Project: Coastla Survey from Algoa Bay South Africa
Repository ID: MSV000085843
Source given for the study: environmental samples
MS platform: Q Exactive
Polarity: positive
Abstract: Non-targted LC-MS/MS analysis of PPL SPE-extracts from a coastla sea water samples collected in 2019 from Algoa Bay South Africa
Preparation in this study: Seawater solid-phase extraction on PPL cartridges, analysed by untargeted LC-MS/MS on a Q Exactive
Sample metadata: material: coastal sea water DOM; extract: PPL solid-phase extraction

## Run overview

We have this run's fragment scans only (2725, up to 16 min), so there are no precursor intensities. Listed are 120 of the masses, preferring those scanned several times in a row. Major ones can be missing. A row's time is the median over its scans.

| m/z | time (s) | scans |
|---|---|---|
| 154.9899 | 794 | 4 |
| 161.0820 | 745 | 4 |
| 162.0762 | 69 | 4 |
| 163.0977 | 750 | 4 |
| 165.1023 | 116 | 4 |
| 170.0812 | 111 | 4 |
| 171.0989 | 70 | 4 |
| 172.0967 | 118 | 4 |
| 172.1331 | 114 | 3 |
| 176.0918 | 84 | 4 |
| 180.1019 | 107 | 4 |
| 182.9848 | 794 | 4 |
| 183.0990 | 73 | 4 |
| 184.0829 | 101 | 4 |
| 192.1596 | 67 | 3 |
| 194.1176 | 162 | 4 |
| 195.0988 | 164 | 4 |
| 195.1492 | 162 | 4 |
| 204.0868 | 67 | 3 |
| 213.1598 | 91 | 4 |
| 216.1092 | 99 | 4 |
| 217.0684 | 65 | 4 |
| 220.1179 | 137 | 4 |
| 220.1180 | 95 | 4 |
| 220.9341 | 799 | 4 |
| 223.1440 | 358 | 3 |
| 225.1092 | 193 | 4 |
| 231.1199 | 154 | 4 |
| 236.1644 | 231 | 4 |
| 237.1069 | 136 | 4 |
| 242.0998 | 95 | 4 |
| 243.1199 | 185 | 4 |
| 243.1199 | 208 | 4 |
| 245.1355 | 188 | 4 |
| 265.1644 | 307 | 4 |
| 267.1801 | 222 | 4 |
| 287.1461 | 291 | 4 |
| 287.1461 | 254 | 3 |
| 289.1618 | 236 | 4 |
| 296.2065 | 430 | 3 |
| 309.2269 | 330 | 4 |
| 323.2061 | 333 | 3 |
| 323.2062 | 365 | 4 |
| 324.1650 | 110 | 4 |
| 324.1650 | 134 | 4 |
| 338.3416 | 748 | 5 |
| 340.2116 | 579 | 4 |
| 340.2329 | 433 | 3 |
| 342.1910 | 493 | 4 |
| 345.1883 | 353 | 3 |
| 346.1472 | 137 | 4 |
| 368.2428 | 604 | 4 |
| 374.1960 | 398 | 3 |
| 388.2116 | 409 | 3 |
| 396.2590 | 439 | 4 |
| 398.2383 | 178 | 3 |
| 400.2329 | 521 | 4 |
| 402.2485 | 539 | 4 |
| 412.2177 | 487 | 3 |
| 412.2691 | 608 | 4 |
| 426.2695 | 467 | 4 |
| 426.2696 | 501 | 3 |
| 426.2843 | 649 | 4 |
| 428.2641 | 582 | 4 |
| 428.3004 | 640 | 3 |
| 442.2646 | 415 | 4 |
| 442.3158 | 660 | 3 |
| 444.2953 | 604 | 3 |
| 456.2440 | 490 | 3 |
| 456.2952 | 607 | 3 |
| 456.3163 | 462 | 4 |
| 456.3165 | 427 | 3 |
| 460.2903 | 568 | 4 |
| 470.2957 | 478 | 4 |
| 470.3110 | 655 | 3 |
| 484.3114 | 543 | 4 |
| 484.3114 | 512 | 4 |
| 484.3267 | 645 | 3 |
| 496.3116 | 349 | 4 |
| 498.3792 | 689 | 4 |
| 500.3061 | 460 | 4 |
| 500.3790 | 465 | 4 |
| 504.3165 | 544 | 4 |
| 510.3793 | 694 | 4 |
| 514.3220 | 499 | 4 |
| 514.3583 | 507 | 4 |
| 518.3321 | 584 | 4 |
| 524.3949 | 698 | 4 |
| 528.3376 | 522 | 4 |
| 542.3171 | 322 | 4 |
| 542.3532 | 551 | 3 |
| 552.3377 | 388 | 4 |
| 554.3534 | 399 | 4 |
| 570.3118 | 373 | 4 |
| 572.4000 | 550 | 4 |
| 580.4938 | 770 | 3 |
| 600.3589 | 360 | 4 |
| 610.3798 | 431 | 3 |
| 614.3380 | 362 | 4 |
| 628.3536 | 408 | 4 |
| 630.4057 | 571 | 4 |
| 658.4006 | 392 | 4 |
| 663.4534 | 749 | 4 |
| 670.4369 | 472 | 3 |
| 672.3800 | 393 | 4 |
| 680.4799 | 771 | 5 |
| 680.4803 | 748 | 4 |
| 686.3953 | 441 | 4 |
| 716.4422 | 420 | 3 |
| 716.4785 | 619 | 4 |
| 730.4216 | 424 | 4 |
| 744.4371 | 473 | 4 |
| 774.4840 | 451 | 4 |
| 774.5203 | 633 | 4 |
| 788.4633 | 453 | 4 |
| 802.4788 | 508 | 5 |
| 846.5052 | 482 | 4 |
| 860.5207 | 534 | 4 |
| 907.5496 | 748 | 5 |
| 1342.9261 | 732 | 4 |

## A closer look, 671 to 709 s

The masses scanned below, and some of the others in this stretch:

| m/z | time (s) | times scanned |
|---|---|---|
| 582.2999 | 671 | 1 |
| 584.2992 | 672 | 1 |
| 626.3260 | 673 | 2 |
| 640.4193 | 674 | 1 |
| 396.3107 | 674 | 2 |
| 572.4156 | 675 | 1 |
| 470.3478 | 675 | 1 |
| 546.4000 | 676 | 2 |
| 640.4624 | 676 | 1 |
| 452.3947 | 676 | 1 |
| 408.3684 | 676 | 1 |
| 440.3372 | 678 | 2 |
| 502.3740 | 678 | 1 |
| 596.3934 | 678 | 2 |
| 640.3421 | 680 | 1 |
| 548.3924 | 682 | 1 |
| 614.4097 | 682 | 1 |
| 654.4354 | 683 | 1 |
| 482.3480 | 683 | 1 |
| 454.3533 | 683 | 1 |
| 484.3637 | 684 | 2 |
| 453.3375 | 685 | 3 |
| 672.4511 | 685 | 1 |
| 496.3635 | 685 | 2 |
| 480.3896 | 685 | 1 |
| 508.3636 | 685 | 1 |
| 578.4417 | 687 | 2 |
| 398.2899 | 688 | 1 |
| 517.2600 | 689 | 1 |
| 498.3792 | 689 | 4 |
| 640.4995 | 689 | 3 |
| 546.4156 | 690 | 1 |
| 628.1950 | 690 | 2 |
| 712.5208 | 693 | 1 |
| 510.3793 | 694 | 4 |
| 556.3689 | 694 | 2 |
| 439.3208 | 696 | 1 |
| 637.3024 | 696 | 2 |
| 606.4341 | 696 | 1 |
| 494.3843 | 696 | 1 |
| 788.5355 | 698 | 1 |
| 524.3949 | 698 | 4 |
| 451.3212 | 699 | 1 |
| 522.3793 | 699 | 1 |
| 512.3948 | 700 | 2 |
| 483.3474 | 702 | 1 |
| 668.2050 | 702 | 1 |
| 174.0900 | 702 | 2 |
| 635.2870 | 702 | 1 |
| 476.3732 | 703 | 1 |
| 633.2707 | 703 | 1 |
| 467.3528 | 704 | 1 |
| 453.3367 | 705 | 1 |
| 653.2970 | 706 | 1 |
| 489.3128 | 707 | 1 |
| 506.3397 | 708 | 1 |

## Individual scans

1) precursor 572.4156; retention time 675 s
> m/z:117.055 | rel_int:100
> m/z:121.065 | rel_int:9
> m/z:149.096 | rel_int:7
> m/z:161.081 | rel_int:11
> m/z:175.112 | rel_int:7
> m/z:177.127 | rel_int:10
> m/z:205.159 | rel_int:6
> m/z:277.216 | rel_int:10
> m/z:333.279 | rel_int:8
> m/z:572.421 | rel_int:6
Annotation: Likely formula C31H54O8 ([M+NH4]+, ion C31H58NO8+).

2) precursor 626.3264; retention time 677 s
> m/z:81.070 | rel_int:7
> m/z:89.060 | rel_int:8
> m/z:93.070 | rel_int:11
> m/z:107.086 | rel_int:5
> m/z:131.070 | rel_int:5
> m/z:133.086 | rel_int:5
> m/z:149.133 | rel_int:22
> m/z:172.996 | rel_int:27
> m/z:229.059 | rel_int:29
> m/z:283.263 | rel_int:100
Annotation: Low-mass fragments fit 149.133 C11H17+, 131.070 C6H11O3+, 107.086 C8H11+, 93.070 C7H9+, 89.060 C4H9O2+. No confident formula. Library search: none.

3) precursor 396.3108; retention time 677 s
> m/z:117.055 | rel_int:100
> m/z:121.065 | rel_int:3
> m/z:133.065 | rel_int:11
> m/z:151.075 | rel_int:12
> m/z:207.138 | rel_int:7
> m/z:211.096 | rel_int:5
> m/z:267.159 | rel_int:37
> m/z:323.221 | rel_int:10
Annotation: Fragments: 267.159 C15H23O4+, 151.075 C9H11O2+, 117.055 C5H9O3+. Ion formula C23H42NO4+; adduct and structure open. Class: Benzene and substituted derivatives.

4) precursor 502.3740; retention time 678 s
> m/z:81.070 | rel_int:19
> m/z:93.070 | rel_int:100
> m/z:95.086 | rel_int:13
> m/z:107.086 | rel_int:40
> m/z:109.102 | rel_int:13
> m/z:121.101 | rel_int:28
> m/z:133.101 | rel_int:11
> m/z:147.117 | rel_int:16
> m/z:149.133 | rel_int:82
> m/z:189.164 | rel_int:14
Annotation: Likely formula C27H48O7 ([M+NH4]+, ion C27H52NO7+).

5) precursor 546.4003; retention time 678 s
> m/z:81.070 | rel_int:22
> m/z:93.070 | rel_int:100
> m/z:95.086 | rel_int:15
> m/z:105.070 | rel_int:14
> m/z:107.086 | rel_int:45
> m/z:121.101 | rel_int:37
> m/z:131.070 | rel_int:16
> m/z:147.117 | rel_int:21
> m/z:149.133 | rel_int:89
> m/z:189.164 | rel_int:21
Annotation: Fragment formulas: 149.133 C11H17+, 121.101 C9H13+, 107.086 C8H11+, 93.070 C7H9+. Ion formula probably C29H56NO8+.

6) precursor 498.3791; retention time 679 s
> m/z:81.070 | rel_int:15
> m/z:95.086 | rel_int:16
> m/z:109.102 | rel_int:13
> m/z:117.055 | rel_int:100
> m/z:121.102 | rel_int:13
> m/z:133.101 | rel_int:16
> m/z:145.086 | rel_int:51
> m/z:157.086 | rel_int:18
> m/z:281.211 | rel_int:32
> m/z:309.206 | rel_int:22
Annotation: Ion formula probably C28H52NO6+.

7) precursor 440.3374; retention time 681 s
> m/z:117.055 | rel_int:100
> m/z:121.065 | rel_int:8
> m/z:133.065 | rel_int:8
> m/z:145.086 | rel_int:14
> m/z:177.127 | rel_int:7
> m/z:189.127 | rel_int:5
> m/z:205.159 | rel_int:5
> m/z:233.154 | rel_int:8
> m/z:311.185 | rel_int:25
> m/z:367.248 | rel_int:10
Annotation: Likely formula C25H42O5 ([M+NH4]+, ion C25H46NO5+).

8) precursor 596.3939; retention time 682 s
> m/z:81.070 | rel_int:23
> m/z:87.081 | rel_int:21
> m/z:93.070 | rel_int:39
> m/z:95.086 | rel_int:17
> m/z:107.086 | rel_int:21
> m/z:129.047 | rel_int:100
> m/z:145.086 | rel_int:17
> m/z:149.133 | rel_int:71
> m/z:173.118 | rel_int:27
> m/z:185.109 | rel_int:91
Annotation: Low-mass fragments fit 173.118 C9H17O3+, 149.133 C11H17+, 145.086 C7H13O3+, 107.086 C8H11+, 93.070 C7H9+. No confident formula. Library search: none.

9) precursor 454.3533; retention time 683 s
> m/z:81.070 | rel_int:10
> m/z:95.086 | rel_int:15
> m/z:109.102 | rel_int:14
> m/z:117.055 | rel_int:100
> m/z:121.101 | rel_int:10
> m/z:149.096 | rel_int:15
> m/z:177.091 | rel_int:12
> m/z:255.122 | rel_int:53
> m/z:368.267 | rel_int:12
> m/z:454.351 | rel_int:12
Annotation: Low-mass fragments fit 149.096 C10H13O+, 117.055 C5H9O3+, 109.102 C8H13+, 95.086 C7H11+, 81.070 C6H9+. Tentative formulas, best first: C26H48NO5+ 0.59. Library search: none.

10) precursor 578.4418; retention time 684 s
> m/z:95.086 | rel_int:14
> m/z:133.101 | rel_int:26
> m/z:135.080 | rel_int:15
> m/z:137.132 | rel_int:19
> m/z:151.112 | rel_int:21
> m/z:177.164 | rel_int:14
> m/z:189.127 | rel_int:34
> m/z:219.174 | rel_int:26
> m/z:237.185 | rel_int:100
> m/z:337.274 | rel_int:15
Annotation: Assigned product ions: 237.185 C15H25O2+, 189.127 C13H17O+, 133.101 C10H13+. Likely formula C34H56O6 ([M+NH4]+, ion C34H60NO6+).

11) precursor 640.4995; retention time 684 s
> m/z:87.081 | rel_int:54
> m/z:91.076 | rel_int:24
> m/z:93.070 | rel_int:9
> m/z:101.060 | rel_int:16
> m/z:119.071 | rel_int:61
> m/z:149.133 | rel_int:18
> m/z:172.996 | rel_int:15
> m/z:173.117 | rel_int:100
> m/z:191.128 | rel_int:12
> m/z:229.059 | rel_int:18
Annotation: Low-mass fragments fit 173.117 C9H17O3+, 149.133 C11H17+, 119.071 C5H11O3+, 101.060 C5H9O2+, 91.076 C4H11O2+. No confident formula. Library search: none.

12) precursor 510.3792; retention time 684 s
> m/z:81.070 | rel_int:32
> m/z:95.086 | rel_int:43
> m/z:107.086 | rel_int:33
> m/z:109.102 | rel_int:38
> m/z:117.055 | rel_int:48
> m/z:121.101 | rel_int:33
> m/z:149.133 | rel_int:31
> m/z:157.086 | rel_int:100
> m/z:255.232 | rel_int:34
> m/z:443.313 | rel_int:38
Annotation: Peaks explained: 157.086 C8H13O3+, 117.055 C5H9O3+, 95.086 C7H11+. Ion formula probably C29H52NO6+.

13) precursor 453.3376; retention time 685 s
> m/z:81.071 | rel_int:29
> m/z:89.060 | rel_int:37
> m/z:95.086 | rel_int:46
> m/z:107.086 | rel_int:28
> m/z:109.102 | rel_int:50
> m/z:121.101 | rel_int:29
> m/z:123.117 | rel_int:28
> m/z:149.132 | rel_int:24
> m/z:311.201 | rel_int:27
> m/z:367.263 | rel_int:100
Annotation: Low-mass fragments fit 149.132 C11H17+, 123.117 C9H15+, 121.101 C9H13+, 109.102 C8H13+, 107.086 C8H11+. No confident formula. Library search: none.

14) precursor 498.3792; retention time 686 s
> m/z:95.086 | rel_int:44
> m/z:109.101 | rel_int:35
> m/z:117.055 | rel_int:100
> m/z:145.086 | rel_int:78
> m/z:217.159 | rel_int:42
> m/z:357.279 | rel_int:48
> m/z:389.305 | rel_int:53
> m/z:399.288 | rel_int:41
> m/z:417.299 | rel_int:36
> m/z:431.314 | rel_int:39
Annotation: Assigned ions: 389.305 C25H41O3+, 145.086 C7H13O3+, 117.055 C5H9O3+, 95.086 C7H11+. Ion formula probably C28H52NO6+.

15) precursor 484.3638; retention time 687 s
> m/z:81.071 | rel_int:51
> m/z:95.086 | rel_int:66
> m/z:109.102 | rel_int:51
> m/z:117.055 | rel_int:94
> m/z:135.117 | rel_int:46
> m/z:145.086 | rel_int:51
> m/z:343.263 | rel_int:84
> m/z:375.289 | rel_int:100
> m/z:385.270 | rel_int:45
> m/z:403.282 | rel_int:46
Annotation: Likely formula C27H46O6 ([M+NH4]+, ion C27H50NO6+). A better scan would help confirm this.

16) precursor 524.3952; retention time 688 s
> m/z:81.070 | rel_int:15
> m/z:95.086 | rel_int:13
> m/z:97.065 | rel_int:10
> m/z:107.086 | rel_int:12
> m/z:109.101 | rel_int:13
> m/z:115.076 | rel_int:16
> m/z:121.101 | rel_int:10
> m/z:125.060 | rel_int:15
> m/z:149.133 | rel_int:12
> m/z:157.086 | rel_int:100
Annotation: Ion formula probably C30H54NO6+.

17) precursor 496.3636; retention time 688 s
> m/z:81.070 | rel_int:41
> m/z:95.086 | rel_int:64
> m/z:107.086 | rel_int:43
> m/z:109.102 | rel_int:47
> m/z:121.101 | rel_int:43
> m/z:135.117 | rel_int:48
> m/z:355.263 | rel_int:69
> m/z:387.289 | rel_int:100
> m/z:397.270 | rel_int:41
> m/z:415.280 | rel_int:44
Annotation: Fragments: 387.289 C25H39O3+, 135.117 C10H15+, 95.086 C7H11+. Likely formula C28H46O6 ([M+NH4]+, ion C28H50NO6+).

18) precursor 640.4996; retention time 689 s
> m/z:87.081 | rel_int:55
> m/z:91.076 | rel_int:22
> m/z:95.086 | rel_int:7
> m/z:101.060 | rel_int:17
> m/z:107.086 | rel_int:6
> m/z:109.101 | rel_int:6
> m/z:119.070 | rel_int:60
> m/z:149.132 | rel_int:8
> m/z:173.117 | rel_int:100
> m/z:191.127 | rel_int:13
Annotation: Low-mass fragments fit 173.117 C9H17O3+, 149.132 C11H17+, 119.070 C5H11O3+, 101.060 C5H9O2+, 91.076 C4H11O2+. No confident formula. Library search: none.

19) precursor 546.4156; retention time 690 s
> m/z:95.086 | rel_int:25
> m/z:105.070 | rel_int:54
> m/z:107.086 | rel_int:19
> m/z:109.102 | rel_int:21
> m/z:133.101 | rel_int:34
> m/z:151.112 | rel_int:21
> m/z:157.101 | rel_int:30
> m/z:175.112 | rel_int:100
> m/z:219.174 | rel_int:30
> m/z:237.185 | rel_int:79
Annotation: Likely formula C33H52O5 ([M+NH4]+, ion C33H56NO5+).

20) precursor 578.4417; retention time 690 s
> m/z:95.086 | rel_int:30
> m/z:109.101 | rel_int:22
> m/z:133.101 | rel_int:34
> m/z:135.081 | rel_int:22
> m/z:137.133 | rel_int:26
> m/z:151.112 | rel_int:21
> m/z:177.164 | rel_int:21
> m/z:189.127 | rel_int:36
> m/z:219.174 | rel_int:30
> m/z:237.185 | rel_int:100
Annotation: Assigned product ions: 237.185 C15H25O2+, 189.127 C13H17O+, 133.101 C10H13+. Likely formula C34H56O6 ([M+NH4]+, ion C34H60NO6+).

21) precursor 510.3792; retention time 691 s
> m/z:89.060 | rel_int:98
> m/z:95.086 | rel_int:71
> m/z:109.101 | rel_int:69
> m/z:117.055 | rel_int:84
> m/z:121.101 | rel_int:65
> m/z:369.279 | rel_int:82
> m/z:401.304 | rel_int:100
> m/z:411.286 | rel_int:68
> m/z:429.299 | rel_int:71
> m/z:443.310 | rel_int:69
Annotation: Likely formula C29H48O6 ([M+NH4]+, ion C29H52NO6+).

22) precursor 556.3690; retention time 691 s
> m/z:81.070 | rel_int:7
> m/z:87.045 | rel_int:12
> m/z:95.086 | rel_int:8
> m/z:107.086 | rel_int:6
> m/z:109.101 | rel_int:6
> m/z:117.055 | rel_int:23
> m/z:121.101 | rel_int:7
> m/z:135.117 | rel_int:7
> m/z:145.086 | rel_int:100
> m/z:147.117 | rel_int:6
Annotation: Low-mass fragments fit 145.086 C7H13O3+, 135.117 C10H15+, 121.101 C9H13+, 117.055 C5H9O3+, 95.086 C7H11+. Tentative formulas, best first: C26H54NO11+ 0.71. Top candidate: [M+NH4]+ of C26H50O11. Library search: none.

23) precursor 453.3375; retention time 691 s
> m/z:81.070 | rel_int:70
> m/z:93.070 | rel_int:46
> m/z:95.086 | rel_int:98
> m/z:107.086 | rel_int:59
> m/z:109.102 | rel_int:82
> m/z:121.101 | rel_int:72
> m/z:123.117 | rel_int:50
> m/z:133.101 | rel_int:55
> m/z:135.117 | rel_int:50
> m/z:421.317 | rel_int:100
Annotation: Low-mass fragments fit 133.101 C10H13+, 121.101 C9H13+, 109.102 C8H13+, 107.086 C8H11+, 95.086 C7H11+. No confident formula. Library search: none.

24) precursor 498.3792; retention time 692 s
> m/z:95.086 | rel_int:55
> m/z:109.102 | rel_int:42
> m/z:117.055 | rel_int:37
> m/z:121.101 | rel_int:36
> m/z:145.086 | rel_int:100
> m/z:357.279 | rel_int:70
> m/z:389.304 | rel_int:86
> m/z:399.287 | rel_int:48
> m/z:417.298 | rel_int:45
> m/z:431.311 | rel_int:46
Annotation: Assigned ions: 389.304 C25H41O3+, 145.086 C7H13O3+. Likely formula C28H48O6 ([M+NH4]+, ion C28H52NO6+).

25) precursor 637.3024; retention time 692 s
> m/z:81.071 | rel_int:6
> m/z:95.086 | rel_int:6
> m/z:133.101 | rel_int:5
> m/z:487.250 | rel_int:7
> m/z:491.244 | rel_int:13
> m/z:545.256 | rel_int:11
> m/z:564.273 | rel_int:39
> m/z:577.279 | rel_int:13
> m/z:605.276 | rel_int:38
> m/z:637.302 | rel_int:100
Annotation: Losses from the precursor: C6H10O4 to 491.244. Likely formula C37H40N4O6 ([M+H]+, ion C37H41N4O6+). A better scan would help confirm this.

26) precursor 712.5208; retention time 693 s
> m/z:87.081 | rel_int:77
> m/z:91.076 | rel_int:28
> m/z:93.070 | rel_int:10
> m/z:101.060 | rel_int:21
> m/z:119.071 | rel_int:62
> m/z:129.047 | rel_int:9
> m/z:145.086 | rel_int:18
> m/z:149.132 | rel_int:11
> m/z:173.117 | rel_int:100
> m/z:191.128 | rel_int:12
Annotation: Low-mass fragments fit 173.117 C9H17O3+, 145.086 C7H13O3+, 119.071 C5H11O3+, 101.060 C5H9O2+, 91.076 C4H11O2+. No confident formula. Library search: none.

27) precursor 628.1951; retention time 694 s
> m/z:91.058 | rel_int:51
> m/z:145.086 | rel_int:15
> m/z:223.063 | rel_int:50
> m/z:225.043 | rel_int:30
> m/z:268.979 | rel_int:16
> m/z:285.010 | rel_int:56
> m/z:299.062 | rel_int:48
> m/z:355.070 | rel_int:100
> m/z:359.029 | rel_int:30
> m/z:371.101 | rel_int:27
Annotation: Reads as siloxane background ion.

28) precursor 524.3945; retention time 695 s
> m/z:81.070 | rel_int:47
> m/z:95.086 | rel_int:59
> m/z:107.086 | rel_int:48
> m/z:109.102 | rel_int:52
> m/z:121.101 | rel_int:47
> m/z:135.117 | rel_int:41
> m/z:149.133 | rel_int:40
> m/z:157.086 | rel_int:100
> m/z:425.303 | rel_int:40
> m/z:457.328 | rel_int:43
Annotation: Ion formula probably C30H54NO6+.

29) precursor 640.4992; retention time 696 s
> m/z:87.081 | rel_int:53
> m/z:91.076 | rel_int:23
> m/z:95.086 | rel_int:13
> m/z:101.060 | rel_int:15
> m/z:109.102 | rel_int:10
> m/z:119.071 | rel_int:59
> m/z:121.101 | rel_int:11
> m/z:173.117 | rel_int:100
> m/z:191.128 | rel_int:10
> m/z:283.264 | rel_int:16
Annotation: Low-mass fragments fit 173.117 C9H17O3+, 121.101 C9H13+, 119.071 C5H11O3+, 109.102 C8H13+, 101.060 C5H9O2+. No confident formula. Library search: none.

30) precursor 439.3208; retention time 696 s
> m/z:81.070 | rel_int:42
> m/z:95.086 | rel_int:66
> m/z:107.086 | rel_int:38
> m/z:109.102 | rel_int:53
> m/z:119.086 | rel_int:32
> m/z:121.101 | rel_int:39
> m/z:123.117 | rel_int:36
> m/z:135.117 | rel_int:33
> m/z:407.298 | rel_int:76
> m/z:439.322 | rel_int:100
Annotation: Ion formula C29H43O3+; adduct and structure open.

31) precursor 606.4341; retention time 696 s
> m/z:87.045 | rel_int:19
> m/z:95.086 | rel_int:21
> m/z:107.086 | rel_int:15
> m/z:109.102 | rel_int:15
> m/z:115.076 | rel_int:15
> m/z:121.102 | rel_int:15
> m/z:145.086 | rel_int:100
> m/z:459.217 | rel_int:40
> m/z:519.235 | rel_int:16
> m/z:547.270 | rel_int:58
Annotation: Low-mass fragments fit 145.086 C7H13O3+, 115.076 C6H11O2+, 107.086 C8H11+, 95.086 C7H11+, 87.045 C4H7O2+. No confident formula. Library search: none.

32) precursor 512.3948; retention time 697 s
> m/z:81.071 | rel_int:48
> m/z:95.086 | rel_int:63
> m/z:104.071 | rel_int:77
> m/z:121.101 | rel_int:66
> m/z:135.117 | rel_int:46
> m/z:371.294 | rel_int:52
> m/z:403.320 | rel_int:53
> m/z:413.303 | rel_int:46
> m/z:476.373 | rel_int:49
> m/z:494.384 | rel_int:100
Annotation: Ion formula probably C29H54NO6+. Another ion of the same compound would help confirm this.

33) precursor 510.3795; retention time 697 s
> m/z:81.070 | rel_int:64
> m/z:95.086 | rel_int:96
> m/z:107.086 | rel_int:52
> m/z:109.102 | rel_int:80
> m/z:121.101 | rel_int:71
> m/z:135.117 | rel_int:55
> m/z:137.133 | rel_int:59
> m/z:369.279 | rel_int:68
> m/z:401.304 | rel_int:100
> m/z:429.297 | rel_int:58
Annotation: Fragment formulas: 121.101 C9H13+, 109.102 C8H13+, 95.086 C7H11+, 81.070 C6H9+. Likely formula C29H48O6 ([M+NH4]+, ion C29H52NO6+).

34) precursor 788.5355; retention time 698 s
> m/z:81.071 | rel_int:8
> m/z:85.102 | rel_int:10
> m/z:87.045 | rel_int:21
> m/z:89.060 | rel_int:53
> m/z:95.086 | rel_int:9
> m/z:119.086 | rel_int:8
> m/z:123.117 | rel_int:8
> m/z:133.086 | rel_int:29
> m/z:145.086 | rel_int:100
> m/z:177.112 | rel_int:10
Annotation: Low-mass fragments fit 145.086 C7H13O3+, 133.086 C6H13O3+, 123.117 C9H15+, 119.086 C9H11+, 95.086 C7H11+. Possible markers: 133.086 (polyethylene glycol unit). No confident formula. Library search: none.

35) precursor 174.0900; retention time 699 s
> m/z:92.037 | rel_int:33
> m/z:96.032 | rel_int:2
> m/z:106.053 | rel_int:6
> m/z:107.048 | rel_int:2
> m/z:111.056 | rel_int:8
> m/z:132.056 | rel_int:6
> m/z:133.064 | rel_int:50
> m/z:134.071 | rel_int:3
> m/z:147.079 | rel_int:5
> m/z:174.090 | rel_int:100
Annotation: Low-mass fragments fit 134.071 C7H8N3+, 132.056 C7H6N3+. No confident formula. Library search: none.

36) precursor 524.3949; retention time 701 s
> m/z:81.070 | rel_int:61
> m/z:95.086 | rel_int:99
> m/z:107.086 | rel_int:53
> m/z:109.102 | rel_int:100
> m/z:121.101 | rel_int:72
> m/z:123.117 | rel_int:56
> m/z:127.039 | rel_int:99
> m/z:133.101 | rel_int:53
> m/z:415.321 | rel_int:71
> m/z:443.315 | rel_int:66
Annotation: Likely formula C30H50O6 ([M+NH4]+, ion C30H54NO6+).

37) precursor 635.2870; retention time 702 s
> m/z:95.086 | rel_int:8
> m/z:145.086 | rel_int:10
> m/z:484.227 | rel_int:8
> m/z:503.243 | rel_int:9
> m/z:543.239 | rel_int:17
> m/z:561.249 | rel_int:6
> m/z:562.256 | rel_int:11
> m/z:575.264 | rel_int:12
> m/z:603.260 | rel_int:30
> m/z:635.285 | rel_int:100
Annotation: Losses from the precursor: CH4O to 603.260. Low-mass fragments fit 145.086 C7H13O3+, 95.086 C7H11+. No confident formula. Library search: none.

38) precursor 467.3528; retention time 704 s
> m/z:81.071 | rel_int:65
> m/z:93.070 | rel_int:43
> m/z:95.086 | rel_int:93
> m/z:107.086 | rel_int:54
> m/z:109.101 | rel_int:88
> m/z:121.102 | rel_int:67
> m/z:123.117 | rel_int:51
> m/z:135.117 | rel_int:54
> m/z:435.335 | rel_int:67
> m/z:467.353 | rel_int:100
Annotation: Ion formula C31H47O3+; adduct and structure open. Class: Prenol lipids.

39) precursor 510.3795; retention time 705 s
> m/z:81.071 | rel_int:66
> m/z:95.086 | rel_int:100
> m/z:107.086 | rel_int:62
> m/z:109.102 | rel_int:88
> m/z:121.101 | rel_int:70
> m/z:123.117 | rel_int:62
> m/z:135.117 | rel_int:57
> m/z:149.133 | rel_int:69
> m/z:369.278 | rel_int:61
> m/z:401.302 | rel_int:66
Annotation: Assigned product ions: 149.133 C11H17+, 121.101 C9H13+, 109.102 C8H13+, 95.086 C7H11+. Likely formula C29H48O6 ([M+NH4]+, ion C29H52NO6+).

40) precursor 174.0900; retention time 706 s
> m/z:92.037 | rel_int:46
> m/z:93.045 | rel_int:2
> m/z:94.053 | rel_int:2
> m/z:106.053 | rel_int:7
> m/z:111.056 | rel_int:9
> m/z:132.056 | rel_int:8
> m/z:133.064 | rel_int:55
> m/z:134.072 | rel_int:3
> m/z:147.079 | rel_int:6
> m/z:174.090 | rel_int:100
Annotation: Losses from the precursor: HCN to 147.079. Low-mass fragments fit 134.072 C7H8N3+, 132.056 C7H6N3+. No confident formula. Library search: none.

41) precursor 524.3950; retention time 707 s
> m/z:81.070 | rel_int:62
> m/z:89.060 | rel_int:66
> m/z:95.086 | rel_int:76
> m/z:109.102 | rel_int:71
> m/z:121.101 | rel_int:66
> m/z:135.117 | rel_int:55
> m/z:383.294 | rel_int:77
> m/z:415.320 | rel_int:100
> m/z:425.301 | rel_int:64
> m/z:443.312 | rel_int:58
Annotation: Likely formula C30H50O6 ([M+NH4]+, ion C30H54NO6+).

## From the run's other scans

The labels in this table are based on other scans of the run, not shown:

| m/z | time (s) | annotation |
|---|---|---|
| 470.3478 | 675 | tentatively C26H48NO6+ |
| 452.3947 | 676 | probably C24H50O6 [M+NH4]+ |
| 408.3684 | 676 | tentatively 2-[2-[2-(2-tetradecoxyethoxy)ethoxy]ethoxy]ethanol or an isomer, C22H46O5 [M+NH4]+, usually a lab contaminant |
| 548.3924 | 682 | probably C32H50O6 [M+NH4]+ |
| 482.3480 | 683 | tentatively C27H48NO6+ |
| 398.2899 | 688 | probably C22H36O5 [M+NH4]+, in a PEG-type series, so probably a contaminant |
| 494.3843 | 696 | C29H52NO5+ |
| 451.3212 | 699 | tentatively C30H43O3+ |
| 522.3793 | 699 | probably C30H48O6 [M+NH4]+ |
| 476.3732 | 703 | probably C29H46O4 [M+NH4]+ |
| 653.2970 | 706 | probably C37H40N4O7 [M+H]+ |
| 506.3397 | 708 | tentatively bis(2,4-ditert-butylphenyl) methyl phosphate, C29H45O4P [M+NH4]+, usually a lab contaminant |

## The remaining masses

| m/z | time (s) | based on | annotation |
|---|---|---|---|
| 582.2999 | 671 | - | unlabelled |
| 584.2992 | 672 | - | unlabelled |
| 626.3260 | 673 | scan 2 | unlabelled |
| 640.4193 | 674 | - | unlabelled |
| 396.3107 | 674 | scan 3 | C23H42NO4+ |
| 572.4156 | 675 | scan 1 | probably C31H54O8 [M+NH4]+ |
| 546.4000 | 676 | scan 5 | tentatively C29H56NO8+ |
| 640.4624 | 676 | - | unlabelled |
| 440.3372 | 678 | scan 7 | probably C25H42O5 [M+NH4]+ |
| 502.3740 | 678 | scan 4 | probably C27H48O7 [M+NH4]+ |
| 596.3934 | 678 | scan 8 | unlabelled |
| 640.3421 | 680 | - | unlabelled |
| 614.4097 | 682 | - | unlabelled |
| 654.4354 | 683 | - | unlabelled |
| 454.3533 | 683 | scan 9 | unlabelled |
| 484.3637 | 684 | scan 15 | probably C27H46O6 [M+NH4]+ |
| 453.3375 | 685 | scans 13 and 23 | unlabelled |
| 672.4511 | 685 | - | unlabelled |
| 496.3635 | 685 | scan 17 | probably C28H46O6 [M+NH4]+ |
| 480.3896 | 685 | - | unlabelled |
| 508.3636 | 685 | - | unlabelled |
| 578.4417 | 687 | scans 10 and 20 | probably C34H56O6 [M+NH4]+ |
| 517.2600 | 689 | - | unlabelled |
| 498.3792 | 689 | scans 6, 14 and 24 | probably C28H48O6 [M+NH4]+ |
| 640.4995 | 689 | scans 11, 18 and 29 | unlabelled |
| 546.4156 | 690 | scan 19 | probably C33H52O5 [M+NH4]+ |
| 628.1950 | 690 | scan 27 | probably a siloxane background ion |
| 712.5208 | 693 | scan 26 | unlabelled |
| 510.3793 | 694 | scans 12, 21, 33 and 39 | probably C29H48O6 [M+NH4]+ |
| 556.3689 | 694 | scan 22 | unlabelled |
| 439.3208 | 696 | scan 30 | C29H43O3+ |
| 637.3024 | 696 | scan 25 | probably C37H40N4O6 [M+H]+ |
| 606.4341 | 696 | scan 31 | unlabelled |
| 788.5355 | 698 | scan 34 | unlabelled |
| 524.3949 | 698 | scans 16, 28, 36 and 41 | probably C30H50O6 [M+NH4]+ |
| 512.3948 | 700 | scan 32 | tentatively C29H54NO6+ |
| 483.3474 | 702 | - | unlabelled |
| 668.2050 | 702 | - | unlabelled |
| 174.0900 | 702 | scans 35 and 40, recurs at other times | unlabelled (perhaps background, or a peak's tail) |
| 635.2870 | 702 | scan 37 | unlabelled |
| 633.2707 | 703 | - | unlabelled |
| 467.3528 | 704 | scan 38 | C31H47O3+ |
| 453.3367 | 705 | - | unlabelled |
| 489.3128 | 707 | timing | probably [M+H]+ of the molecule that gives 506.3397 (tentatively bis(2,4-ditert-butylphenyl) methyl phosphate), usually a lab contaminant |

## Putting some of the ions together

- At 708 s, 2 masses probably come from one molecule, tentatively bis(2,4-ditert-butylphenyl) methyl phosphate (C29H45O4P), usually a lab contaminant: 506.3397 [M+NH4]+ and 489.3128 [M+H]+.